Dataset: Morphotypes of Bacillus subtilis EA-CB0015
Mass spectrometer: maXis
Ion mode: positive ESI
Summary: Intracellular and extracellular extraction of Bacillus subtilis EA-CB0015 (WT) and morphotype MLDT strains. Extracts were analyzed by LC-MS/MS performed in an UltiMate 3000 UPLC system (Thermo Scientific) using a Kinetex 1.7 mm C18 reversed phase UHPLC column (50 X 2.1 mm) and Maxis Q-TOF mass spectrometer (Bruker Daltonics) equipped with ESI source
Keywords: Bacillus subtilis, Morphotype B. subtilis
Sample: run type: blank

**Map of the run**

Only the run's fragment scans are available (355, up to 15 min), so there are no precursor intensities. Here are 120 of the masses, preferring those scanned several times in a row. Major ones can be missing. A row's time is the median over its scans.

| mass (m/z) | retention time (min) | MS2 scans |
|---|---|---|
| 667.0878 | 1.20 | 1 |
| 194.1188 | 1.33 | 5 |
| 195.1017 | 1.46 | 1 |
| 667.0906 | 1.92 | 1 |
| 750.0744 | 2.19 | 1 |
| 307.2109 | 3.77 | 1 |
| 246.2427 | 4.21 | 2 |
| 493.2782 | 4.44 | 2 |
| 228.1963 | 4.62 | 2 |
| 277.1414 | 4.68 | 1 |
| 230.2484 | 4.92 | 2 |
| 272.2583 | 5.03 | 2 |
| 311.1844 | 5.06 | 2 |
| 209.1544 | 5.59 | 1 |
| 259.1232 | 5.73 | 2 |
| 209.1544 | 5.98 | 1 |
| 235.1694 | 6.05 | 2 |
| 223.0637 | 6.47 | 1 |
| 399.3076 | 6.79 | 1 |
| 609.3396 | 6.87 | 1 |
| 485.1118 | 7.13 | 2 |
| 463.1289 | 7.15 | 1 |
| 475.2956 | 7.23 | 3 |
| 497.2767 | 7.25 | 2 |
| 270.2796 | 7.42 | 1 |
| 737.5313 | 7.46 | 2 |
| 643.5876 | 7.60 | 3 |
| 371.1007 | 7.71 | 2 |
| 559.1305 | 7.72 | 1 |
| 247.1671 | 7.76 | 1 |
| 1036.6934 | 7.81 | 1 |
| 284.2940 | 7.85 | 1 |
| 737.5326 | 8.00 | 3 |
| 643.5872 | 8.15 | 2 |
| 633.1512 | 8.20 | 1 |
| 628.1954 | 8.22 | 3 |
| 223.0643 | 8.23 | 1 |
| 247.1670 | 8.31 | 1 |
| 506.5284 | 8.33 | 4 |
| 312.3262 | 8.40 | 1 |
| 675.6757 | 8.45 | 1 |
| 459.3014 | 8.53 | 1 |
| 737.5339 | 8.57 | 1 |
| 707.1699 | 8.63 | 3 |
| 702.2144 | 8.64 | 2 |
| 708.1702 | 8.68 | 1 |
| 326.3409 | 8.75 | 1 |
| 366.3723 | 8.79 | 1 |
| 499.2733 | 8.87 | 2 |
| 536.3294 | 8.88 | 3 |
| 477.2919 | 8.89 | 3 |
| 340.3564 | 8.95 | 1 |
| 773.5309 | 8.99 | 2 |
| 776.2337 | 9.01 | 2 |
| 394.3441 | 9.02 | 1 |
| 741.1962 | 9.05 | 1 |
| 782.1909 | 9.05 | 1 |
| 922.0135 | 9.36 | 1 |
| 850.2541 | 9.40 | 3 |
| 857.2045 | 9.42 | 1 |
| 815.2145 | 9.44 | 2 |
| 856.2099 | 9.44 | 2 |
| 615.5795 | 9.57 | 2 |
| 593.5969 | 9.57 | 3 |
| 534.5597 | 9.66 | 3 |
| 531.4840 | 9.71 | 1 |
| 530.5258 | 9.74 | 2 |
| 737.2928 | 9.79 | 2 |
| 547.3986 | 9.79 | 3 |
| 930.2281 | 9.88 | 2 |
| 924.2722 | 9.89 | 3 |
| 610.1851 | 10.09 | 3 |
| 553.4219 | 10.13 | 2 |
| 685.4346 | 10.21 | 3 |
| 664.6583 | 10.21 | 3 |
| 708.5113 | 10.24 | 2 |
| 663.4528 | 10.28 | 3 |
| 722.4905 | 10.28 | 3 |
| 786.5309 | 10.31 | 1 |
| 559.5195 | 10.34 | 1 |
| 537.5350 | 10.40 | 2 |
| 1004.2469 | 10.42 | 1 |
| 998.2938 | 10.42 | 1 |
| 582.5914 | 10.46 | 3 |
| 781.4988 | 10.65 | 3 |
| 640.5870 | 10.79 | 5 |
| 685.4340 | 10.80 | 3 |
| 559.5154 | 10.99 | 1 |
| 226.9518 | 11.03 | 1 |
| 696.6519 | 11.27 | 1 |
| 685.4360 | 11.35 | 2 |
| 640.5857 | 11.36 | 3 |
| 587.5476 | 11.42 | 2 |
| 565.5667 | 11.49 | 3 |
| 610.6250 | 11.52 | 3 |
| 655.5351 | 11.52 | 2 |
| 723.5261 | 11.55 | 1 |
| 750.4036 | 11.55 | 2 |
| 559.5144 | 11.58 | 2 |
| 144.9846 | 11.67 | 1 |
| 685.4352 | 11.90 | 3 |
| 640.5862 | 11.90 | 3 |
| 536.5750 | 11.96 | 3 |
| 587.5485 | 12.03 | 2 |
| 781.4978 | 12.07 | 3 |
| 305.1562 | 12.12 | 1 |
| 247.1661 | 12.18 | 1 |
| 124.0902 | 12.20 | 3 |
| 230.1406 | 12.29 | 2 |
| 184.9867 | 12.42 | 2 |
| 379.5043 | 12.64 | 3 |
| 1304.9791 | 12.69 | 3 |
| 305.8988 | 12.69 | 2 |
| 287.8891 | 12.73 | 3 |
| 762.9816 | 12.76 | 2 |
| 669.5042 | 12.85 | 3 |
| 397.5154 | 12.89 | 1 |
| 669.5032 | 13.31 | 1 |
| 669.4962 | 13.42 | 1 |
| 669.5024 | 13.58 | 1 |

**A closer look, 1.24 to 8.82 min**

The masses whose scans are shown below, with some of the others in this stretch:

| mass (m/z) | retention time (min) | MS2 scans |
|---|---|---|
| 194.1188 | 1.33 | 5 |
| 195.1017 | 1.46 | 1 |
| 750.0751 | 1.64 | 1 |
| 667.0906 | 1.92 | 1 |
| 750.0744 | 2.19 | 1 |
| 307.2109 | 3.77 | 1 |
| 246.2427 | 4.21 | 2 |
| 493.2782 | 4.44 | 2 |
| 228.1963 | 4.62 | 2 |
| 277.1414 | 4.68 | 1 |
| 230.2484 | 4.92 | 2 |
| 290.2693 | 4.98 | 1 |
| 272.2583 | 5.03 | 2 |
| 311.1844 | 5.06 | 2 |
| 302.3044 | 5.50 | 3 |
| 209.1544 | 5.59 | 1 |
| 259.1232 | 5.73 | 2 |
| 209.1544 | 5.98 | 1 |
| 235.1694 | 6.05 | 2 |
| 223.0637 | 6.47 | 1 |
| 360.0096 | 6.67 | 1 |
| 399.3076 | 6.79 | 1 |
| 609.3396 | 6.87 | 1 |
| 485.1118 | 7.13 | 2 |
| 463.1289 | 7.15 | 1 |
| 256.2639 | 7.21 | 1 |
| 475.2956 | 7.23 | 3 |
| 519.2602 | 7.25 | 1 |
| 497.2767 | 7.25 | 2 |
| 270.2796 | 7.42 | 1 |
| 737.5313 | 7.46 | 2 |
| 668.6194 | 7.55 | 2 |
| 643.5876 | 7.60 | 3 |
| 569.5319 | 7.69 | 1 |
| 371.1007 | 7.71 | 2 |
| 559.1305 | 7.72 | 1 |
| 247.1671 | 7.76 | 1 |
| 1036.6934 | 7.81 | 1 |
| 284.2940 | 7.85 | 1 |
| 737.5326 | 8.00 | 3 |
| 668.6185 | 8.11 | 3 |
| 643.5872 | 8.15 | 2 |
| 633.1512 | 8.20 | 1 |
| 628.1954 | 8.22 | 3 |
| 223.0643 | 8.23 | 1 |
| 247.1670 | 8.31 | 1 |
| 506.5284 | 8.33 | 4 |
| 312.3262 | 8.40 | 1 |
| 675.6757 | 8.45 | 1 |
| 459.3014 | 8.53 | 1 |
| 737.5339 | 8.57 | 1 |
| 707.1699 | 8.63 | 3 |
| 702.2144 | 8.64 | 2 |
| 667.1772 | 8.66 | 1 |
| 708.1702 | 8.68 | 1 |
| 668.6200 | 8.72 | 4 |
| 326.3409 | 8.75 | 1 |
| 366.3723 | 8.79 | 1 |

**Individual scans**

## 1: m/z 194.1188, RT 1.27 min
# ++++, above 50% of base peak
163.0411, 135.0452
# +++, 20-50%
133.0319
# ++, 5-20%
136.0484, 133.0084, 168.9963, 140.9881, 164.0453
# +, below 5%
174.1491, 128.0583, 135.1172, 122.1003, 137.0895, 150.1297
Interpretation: Tentative composition C11H16NO2+. The call may need more than this one scan. Some main peaks are unassigned, so the spectrum may be mixed.

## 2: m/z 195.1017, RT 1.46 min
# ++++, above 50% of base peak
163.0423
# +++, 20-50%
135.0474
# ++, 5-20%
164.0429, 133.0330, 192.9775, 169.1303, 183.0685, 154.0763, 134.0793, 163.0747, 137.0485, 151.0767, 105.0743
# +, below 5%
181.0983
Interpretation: Tentative composition C11H15O3+. The call may need more than this one scan. Some main peaks are unassigned, so the spectrum may be mixed.

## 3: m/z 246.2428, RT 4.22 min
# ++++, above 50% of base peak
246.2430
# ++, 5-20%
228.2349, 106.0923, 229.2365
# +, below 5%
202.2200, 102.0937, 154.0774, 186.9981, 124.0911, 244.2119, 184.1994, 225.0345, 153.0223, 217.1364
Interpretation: Ion formula C14H32NO2+; adduct and structure open. This scan alone may not settle the call.

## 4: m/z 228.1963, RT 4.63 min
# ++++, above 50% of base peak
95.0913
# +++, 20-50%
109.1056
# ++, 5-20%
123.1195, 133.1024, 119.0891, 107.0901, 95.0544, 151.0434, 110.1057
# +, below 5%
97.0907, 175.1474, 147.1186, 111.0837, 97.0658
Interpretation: Tentative composition C13H26NO2+. Some main peaks are unassigned, so the spectrum may be mixed.

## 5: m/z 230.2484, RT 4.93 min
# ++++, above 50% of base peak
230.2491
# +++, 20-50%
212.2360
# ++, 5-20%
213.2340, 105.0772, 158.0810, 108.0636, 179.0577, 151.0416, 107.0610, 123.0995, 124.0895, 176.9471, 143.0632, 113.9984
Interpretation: Ion formula C14H32NO+; adduct and structure open. This scan alone may not settle the call.

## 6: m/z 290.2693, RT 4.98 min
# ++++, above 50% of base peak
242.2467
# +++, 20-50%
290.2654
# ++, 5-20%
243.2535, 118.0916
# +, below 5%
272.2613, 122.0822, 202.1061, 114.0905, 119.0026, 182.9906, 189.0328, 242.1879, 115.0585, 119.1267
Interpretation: Tentative composition C16H36NO3+. This scan alone may not settle the call.
Assigned peaks: 122.0822 C4H12NO3+ | 242.2467 C15H32NO+ | 272.2613 C16H34NO2+

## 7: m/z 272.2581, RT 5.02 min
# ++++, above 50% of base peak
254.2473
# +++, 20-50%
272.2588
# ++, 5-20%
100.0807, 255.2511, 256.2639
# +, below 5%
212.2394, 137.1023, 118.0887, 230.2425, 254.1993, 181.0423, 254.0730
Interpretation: Tentative composition C16H34NO2+. This scan alone may not settle the call.
Assigned peaks: 212.2394 C14H30N+ | 254.2473 C16H32NO+ | 272.2588 C16H34NO2+ (precursor)
Chance of each structure for C16H33NO2 [M+H]+: 3-dehydrohexadecasphinganine, CCCCCCCCCCCCCC(=O)C(N)CO 0.11 | not listed 0.89

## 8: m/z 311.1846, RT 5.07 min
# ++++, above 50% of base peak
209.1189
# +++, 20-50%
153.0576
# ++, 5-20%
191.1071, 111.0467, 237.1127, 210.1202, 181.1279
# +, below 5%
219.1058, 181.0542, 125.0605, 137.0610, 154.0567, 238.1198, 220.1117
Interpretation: C17H27O5+; most likely C17H26O5 as [M+H]+. No structure assigned.
Assigned peaks: 191.1071 C12H15O2+ | 209.1189 C12H17O3+ | 237.1127 C13H17O4+

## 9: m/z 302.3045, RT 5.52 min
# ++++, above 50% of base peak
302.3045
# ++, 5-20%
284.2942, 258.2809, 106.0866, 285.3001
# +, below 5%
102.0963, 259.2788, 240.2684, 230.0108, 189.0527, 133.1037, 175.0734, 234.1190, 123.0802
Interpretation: C18H40NO2+; most likely C18H39NO2 as [M+H]+. No structure assigned.

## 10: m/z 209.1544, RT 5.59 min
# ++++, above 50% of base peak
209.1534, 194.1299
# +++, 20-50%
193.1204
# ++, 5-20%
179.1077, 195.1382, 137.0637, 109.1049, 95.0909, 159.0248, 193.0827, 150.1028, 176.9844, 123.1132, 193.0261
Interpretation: C13H21O2+; most likely C13H20O2 as [M+H]+. No structure assigned. This scan alone may not settle the call.
Assigned peaks: 179.1077 C11H15O2+ | 195.1382 C12H19O2+ | 209.1534 C13H21O2+ (precursor)

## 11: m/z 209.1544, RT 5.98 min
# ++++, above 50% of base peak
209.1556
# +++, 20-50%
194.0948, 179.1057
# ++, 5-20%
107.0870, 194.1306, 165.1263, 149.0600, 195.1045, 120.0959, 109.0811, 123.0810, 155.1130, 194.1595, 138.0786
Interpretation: Small ions: 107.0870 C8H11+. Formula: undetermined. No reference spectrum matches.

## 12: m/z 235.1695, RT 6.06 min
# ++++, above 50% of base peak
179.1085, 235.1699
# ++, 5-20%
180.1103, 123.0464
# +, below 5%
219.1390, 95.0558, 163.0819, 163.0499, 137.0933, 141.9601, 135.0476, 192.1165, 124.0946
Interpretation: [M+H]+ of C15H22O2, probably 3,5-Ditert-butyl-4-hydroxybenzaldehyde, CC(C)(C)c1cc(C=O)cc(C(C)(C)C)c1O. This scan alone may not settle the call.
Assigned peaks: 179.1085 C11H15O2+ (piece *c1cc(C=O)cc(C(C)(C)C)c1O) | 235.1699 C15H23O2+ (precursor)
Chance of each structure for C15H22O2 [M+H]+: 3,5-Ditert-butyl-4-hydroxybenzaldehyde, CC(C)(C)c1cc(C=O)cc(C(C)(C)C)c1O 0.74 | 3,5-Di-tert-butylsalicylaldehyde, CC(C)(C)c1cc(C=O)c(O)c(C(C)(C)C)c1 0.11 | not listed 0.15

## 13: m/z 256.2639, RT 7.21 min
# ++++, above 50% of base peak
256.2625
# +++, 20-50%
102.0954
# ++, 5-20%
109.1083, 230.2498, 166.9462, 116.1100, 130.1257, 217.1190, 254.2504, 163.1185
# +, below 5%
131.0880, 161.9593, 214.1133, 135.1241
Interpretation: Tentative composition C16H34NO+. This scan alone may not settle the call.

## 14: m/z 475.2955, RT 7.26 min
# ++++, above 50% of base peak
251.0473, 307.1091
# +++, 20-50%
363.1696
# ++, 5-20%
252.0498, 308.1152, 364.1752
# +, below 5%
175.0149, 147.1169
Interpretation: C28H44O4P+; most likely C28H43O4P as [M+H]+. No structure assigned. Likely class: Organic phosphoric acids and derivatives.
Assigned peaks: 251.0473 C12H12O4P+ | 307.1091 C16H20O4P+

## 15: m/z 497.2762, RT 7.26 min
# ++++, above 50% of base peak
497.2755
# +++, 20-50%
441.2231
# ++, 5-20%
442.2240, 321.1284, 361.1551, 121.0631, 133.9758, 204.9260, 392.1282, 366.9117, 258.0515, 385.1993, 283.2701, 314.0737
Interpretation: Elutes with scan 14, and the two masses fit one molecule, C28H43O4P, as [M+H]+ there and [M+Na]+ here. So this ion is probably C28H43NaO4P+.

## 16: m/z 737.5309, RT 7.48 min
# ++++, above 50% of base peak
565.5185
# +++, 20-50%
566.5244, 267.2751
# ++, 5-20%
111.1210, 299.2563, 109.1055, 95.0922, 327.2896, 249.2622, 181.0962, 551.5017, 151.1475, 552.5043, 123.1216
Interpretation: C39H78O10P+; most likely C39H77O10P as [M+H]+. No structure assigned. Likely class: Glycerophospholipids.
Assigned peaks: 151.1475 C11H19+ | 299.2563 C18H35O3+ | 327.2896 C20H39O3+ | 565.5185 C36H69O4+

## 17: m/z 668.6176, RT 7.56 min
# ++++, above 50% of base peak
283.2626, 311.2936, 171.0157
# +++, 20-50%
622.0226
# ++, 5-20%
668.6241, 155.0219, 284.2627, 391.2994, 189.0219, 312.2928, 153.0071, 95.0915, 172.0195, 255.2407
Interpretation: Tentative composition C41H82NO5+.
Assigned peaks: 283.2626 C18H35O2+ | 311.2936 C20H39O2+ | 312.2928 C19H38NO2+ | 668.6241 C41H82NO5+ (precursor)

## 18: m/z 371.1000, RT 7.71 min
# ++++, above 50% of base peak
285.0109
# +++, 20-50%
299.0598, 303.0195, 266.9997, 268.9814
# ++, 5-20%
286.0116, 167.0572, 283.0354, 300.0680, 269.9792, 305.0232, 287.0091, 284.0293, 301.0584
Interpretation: Likely siloxane background ion.

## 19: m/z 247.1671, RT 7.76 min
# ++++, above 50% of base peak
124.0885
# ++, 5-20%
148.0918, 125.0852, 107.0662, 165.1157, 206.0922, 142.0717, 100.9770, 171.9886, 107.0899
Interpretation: Tentative composition C12H19N6+. The call may need more than this one scan.
Assigned peaks: 124.0885 C6H10N3+

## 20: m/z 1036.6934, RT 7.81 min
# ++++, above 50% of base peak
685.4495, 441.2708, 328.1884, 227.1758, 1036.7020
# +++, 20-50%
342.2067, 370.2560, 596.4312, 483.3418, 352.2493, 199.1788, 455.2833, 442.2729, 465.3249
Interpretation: C53H94N7O13+; most likely C53H93N7O13 as [M+H]+. No structure assigned. This scan alone may not settle the call.
Assigned peaks: 227.1758 C12H23N2O2+ | 1036.7020 C53H94N7O13+ (precursor)
Chance of each structure for C53H93N7O13 [M+H]+: CC(C)CCCCCCCCCCC1OC(=O)C(CC(C)C)NC(=O)C(CC(C)C)NC(=O)C(CC(=O)O)NC(=O)C(C(C)C)NC(=O)C(CC(C)C)NC(=O)C(CC(C)C)NC(=O)C(CCC(=O)O)NC1=O 0.09 | Surfactin C, CC(C)CCCCCCCCCC1CC(O)=NC(CCC(=O)O)C(O)=NC(CC(C)C)C(O)=NC(CC(C)C)C(O)=NC(C(C)C)C(O)=NC(CC(=O)O)C(O)=NC(CC(C)C)C(O)=NC(CC(C)C)C(=O)O1 0.05 | CCCCCCCCCCCCC1CC(=O)NC(CCC(=O)O)C(=O)NC(CC(C)C)C(=O)NC(CC(C)C)C(=O)NC(C(C)C)C(=O)NC(CC(=O)O)C(=O)NC(CC(C)C)C(=O)NC(CC(C)C)C(=O)O1 0.04 | not listed 0.82

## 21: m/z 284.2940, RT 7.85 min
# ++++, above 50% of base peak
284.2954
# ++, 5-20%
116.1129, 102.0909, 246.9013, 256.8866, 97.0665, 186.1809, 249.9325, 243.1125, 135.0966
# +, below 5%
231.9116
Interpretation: Tentative composition C18H38NO+.

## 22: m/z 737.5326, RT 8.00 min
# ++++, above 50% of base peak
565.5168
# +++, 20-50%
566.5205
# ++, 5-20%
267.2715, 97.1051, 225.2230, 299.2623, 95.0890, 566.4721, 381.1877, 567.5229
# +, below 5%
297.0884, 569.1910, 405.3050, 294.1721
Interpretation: C39H78O10P+; most likely C39H77O10P as [M+H]+. No structure assigned.
Assigned peaks: 225.2230 C15H29O+ | 297.0884 C14H18O5P+

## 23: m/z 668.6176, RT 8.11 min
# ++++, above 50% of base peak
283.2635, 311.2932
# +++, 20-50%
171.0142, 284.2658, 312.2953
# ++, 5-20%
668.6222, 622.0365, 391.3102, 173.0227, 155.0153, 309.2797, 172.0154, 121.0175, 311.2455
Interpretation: Tentative composition C41H82NO5+.
Assigned peaks: 283.2635 C18H35O2+ | 309.2797 C20H37O2+ | 311.2932 C20H39O2+ | 668.6222 C41H82NO5+ (precursor)

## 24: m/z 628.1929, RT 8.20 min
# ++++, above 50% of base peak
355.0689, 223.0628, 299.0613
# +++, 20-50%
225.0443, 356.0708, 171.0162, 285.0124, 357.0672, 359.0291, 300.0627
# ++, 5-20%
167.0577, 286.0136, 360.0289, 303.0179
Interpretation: Likely siloxane background ion.

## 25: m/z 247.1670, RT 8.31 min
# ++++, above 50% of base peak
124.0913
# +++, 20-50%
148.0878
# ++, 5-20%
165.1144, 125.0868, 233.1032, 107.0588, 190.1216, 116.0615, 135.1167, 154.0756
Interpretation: Tentative composition C12H19N6+. The call may need more than this one scan. Some main peaks are unassigned, so the spectrum may be mixed.

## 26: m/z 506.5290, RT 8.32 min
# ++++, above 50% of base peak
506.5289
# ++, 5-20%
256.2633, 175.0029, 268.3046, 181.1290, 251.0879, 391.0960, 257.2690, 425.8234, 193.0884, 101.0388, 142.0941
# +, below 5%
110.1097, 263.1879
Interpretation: Tentative composition C34H68NO+.

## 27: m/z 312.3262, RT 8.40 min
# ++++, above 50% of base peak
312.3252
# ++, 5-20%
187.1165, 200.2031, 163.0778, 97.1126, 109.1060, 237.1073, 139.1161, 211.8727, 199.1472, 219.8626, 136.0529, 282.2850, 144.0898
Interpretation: Ion formula C20H42NO+; adduct and structure open. This scan alone may not settle the call.

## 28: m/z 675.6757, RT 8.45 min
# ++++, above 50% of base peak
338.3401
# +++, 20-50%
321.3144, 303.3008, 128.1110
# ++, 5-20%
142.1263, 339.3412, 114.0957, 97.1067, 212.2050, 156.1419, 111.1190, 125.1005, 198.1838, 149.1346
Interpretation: A weak lead: FA 22:1 amide, C22H43NO, [2M+H]+. This ion alone may not settle the call.
Assigned peaks: 303.3008 C17H39N2O2+ | 321.3144 C22H41O+ | 338.3401 C22H44NO+

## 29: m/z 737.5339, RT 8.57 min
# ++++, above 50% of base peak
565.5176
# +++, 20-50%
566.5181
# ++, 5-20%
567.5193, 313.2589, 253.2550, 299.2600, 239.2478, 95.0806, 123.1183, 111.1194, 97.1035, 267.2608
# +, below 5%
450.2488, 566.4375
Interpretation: C39H78O10P+; most likely C39H77O10P as [M+H]+. No structure assigned.
Assigned peaks: 123.1183 C9H15+ | 253.2550 C17H33O+ | 299.2600 C18H35O3+

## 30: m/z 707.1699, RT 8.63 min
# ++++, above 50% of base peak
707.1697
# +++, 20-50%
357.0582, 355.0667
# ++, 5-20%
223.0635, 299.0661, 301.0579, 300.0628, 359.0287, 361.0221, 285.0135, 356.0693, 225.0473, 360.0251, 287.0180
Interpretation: Likely siloxane background ion. This scan alone may not settle the call.

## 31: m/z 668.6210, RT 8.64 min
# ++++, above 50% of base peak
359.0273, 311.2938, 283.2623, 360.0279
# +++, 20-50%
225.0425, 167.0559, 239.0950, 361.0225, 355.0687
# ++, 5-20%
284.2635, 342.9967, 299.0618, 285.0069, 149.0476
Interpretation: Tentative composition C41H82NO5+. This scan alone may not settle the call.

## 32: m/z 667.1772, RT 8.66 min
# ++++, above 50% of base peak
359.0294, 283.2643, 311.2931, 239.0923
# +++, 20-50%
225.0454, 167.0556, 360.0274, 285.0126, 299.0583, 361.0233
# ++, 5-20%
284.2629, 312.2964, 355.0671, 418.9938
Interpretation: Likely siloxane background ion. This scan alone may not settle the call.

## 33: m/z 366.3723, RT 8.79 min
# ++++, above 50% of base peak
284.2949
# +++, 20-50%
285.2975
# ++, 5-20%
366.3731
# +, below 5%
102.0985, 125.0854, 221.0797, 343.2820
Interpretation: C24H48NO+; most likely C24H47NO as [M+H]+. No structure assigned. This scan alone may not settle the call.
Assigned peaks: 284.2949 C18H38NO+ | 366.3731 C24H48NO+ (precursor)
Chance of each structure for C24H47NO [M+H]+: N-cyclohexyloctadecanamide, CCCCCCCCCCCCCCCCCC(=O)NC1CCCCC1 0.23 | not listed 0.77

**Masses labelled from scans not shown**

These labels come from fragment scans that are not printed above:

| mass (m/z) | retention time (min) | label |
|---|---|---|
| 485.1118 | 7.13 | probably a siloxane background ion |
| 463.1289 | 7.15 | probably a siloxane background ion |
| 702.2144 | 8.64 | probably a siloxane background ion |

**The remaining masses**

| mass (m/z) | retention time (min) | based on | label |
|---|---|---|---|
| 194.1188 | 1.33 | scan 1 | tentatively C11H16NO2+ (the spectrum may be mixed) |
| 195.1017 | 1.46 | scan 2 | tentatively C11H15O3+ (the spectrum may be mixed) |
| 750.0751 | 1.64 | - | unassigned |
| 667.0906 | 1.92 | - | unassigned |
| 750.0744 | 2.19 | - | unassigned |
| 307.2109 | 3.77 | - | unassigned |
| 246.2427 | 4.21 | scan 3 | probably C14H32NO2+ |
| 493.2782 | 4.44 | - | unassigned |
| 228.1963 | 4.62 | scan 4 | tentatively C13H26NO2+ (the spectrum may be mixed) |
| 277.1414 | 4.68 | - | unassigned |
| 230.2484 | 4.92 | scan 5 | probably C14H32NO+ |
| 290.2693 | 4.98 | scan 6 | tentatively C16H36NO3+ |
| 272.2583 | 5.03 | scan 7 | tentatively C16H34NO2+ |
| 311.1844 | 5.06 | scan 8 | probably C17H26O5 [M+H]+ |
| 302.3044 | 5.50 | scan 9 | probably C18H39NO2 [M+H]+ |
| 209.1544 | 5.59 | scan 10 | probably C13H20O2 [M+H]+ |
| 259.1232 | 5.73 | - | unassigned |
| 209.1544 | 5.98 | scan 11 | unassigned |
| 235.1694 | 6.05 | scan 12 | likely 3,5-Ditert-butyl-4-hydroxybenzaldehyde, C15H22O2 [M+H]+, usually a lab contaminant |
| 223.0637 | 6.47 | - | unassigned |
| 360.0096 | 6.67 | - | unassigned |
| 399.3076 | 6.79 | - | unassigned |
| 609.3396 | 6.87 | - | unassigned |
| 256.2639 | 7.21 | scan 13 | tentatively C16H34NO+ |
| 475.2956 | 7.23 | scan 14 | probably C28H43O4P [M+H]+ |
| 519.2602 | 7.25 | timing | probably [M+2Na-H]+ of the molecule that gives 475.2956 (C28H43O4P) |
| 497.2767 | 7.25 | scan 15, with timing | probably [M+Na]+ of the molecule that gives 475.2956 (C28H43O4P) |
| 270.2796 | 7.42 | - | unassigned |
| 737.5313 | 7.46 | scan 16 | probably C39H77O10P [M+H]+ |
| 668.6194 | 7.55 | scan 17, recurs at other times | tentatively C41H82NO5+ (perhaps background, or a peak's tail) |
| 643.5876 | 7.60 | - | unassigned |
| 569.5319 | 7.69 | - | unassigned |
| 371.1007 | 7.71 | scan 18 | probably a siloxane background ion |
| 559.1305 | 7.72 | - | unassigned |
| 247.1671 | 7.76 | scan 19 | tentatively C12H19N6+ |
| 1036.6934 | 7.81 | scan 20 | probably C53H93N7O13 [M+H]+ |
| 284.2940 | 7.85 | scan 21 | tentatively C18H38NO+ |
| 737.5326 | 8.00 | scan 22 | probably C39H77O10P [M+H]+ |
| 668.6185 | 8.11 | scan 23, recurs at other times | tentatively C41H82NO5+ (perhaps background, or a peak's tail) |
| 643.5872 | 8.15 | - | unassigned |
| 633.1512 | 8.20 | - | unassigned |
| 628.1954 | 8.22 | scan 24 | probably a siloxane background ion |
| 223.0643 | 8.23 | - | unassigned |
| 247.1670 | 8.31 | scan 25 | tentatively C12H19N6+ (the spectrum may be mixed) |
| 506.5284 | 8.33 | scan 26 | tentatively C34H68NO+ |
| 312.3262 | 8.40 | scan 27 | probably C20H42NO+ |
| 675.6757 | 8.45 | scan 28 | tentatively FA 22:1 amide, C22H43NO [2M+H]+, usually a lab contaminant |
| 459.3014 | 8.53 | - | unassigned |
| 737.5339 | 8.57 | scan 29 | probably C39H77O10P [M+H]+ |
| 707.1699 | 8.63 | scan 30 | probably a siloxane background ion |
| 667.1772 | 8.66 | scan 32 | probably a siloxane background ion |
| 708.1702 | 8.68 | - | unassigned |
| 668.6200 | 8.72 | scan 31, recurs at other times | tentatively C41H82NO5+ (perhaps background, or a peak's tail) |
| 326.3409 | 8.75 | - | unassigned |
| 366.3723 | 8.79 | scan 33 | probably C24H47NO [M+H]+ |

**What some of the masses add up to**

- At 7.23 min, 3 masses probably come from one molecule, C28H43O4P: 475.2956 [M+H]+, 497.2767 [M+Na]+ and 519.2602 [M+2Na-H]+.